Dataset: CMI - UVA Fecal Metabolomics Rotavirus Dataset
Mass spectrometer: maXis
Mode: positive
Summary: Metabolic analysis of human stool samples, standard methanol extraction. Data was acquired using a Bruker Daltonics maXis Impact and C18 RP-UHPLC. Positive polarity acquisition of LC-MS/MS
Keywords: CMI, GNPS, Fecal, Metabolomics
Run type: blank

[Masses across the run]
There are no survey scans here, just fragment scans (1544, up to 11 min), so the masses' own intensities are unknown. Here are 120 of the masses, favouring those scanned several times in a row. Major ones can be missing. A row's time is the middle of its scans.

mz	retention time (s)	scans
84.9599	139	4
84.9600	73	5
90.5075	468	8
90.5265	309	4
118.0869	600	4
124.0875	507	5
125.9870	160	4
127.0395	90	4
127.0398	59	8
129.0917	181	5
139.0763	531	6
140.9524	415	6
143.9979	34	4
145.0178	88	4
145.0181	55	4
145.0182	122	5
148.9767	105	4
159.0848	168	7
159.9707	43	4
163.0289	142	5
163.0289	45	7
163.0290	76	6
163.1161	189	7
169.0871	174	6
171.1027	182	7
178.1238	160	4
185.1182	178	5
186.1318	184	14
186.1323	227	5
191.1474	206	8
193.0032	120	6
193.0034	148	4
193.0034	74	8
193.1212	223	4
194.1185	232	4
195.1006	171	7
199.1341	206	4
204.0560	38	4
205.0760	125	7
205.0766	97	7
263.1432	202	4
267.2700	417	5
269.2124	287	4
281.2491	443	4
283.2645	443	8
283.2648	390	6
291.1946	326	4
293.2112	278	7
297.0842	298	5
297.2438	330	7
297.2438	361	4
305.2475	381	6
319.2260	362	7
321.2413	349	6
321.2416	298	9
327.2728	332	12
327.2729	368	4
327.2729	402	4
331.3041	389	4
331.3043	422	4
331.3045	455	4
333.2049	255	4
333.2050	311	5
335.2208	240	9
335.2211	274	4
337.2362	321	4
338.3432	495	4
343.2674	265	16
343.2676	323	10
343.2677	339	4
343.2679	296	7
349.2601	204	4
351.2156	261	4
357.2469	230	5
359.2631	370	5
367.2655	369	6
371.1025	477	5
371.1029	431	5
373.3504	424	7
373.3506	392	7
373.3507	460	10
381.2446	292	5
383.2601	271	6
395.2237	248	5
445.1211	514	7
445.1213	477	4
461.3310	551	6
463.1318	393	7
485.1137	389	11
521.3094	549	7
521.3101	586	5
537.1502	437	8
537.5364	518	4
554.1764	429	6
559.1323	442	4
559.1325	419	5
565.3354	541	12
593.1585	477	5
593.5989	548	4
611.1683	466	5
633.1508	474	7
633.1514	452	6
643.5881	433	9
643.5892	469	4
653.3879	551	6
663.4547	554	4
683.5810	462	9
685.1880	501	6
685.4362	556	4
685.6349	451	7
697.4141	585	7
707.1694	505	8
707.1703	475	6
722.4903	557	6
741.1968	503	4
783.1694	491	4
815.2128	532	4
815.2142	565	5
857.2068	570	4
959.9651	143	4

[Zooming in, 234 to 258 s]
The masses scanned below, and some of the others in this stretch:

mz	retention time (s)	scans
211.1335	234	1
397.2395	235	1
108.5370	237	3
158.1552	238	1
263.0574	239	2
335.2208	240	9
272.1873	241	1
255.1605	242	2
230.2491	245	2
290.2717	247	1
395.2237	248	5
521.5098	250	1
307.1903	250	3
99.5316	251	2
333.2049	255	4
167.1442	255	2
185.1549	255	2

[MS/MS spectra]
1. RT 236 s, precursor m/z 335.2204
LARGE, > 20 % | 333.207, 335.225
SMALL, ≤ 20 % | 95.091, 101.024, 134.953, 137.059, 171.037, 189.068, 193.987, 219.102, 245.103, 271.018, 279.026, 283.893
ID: Low-mass fragments fit 101.024 C4H5O3+.

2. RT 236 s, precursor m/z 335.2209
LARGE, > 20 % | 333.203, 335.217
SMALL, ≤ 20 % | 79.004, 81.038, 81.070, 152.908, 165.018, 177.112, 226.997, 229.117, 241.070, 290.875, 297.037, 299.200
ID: Precursor loses 2 H2O to 299.200. Low-mass fragments fit 81.070 C6H9+.

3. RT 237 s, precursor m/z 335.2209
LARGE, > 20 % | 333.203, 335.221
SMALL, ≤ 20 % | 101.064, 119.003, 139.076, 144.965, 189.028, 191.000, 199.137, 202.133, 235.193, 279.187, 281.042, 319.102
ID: Ion formula probably C18H32NaO4+. This scan alone may not settle the call.

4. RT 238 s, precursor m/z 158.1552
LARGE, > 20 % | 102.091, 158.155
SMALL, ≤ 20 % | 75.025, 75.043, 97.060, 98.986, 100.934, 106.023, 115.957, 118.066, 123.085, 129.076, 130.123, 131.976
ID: Ion formula probably C9H20NO+. This scan alone may not settle the call.

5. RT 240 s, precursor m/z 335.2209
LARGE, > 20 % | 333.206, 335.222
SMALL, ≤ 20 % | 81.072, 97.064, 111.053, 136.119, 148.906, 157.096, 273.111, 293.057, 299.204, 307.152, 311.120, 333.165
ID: Ion formula probably C18H32NaO4+. This scan alone may not settle the call.

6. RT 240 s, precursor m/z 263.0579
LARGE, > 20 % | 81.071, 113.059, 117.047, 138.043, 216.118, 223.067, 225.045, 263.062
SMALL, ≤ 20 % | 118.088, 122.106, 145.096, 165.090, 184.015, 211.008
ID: Low-mass fragments fit 81.071 C6H9+.

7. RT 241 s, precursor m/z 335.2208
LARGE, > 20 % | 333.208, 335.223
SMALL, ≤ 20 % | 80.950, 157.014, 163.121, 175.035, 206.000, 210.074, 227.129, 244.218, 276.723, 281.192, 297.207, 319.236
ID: Formula candidates: C20H31O4+, score 0.27.

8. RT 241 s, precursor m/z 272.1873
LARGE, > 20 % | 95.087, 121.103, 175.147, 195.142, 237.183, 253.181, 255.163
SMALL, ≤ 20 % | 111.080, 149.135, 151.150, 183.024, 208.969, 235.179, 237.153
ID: Ion formula probably C14H26NO4+. Another ion of the same compound would help confirm this. Some main peaks are unassigned, so the spectrum may be mixed.

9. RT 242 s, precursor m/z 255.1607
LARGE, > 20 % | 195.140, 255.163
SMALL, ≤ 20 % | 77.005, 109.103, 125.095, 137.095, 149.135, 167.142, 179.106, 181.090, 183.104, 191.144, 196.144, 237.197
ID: Ion formula probably C14H23O4+. This scan alone may not settle the call. Some main peaks are unassigned, so the spectrum may be mixed.

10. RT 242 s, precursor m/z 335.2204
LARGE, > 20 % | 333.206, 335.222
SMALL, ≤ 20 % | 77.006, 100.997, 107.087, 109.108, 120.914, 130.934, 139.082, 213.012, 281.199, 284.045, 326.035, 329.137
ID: Ion formula probably C18H32NaO4+.

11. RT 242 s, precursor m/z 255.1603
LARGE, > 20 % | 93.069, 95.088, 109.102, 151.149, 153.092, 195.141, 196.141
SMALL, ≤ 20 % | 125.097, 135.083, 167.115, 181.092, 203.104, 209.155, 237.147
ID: Ion formula probably C14H23O4+. Some main peaks are unassigned, so the spectrum may be mixed.

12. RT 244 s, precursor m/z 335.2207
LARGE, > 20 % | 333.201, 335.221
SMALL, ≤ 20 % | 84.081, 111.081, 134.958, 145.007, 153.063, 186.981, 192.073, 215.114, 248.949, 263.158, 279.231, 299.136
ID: Low-mass fragments fit 111.081 C7H11O+, 84.081 C5H10N+.

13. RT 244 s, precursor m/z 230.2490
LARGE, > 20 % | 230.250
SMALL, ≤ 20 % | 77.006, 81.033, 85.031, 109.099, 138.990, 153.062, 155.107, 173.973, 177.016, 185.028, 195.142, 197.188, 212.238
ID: Ion formula probably C14H32NO+.

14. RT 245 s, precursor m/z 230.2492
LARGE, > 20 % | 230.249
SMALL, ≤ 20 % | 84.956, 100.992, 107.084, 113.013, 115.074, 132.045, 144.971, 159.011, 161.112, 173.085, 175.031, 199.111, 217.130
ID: Ion formula probably C14H32NO+.

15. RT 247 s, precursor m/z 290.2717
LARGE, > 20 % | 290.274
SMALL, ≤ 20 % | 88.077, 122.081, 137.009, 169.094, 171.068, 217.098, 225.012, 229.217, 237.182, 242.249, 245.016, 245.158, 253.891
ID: Not annotated.

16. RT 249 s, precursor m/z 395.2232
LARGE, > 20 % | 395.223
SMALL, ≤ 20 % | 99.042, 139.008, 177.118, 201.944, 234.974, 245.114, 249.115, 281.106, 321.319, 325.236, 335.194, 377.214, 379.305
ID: Unknown.

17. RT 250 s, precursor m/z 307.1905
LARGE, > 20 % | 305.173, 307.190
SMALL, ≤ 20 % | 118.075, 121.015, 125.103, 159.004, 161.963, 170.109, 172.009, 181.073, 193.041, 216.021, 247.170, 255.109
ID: Precursor loses C2H4O2 to 247.170.

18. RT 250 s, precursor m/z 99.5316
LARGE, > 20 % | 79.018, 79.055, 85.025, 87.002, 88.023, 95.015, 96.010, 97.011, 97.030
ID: No annotation.

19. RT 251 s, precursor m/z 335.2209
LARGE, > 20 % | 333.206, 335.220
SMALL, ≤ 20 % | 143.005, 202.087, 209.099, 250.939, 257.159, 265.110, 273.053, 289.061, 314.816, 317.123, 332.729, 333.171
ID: Ion formula probably C18H32NaO4+.

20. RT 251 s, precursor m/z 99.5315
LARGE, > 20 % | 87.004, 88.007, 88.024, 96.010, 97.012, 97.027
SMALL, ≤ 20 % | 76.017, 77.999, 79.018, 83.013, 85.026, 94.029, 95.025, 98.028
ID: No annotation.

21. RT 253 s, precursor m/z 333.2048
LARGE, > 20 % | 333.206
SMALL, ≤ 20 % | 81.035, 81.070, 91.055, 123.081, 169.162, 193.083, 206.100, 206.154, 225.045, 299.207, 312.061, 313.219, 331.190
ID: Ion formula probably C18H30NaO4+.

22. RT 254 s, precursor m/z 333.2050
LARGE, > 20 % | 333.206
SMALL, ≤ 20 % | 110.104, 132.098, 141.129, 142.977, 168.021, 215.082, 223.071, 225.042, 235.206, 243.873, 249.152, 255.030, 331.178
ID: Ion formula C18H30NaO4+; adduct and structure open. Another ion of the same compound would help confirm this.

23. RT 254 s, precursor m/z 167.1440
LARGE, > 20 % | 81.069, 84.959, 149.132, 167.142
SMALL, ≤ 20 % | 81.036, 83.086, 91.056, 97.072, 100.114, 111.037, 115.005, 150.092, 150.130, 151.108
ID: Low-mass fragments fit 83.086 C6H11+.

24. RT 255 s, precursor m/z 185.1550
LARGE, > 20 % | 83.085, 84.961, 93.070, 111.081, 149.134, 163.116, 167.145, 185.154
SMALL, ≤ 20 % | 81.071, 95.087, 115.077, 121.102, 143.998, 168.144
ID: C11H21O2+; most likely C11H20O2 as [M+H]+. No structure assigned.

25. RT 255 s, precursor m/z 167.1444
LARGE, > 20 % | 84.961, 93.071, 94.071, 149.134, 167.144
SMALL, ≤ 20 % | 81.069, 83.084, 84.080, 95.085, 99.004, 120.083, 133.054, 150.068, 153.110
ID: Appears at about the same time as scan 24, and the two masses fit one molecule, C11H20O2, as [M+H]+ there and [M+H-H2O]+ here. From this scan alone: Precursor loses H2O to 149.134. Low-mass fragments fit 95.085 C7H11+, 93.071 C7H9+.

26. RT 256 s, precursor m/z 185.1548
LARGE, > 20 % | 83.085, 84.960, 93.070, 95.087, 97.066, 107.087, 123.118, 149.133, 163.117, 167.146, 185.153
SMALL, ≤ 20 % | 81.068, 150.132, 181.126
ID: C11H21O2+; most likely C11H20O2 as [M+H]+. No structure assigned.

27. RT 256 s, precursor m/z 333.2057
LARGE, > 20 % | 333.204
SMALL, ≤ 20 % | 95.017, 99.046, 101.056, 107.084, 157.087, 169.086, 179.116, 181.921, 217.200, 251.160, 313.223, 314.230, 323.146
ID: Low-mass fragments fit 157.087 C8H13O3+.

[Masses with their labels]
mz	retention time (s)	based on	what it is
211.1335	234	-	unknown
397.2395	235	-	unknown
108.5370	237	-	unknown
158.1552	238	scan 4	tentatively C9H20NO+
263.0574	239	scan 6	unknown
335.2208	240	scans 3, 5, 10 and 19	tentatively C18H32NaO4+
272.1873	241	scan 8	tentatively C14H26NO4+ (the spectrum may be mixed)
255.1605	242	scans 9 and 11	tentatively C14H23O4+ (the spectrum may be mixed)
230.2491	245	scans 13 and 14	tentatively C14H32NO+
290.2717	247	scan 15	unknown
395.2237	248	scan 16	unknown
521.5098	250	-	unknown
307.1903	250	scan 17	unknown
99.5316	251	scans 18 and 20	unknown
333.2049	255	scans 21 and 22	tentatively C18H30NaO4+
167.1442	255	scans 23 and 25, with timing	probably [M+H-H2O]+ of the molecule that gives 185.1549 (C11H20O2)
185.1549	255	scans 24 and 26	probably C11H20O2 [M+H]+

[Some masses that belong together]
- At 255 s, 2 masses probably come from one molecule, C11H20O2: 185.1549 [M+H]+ and 167.1442 [M+H-H2O]+.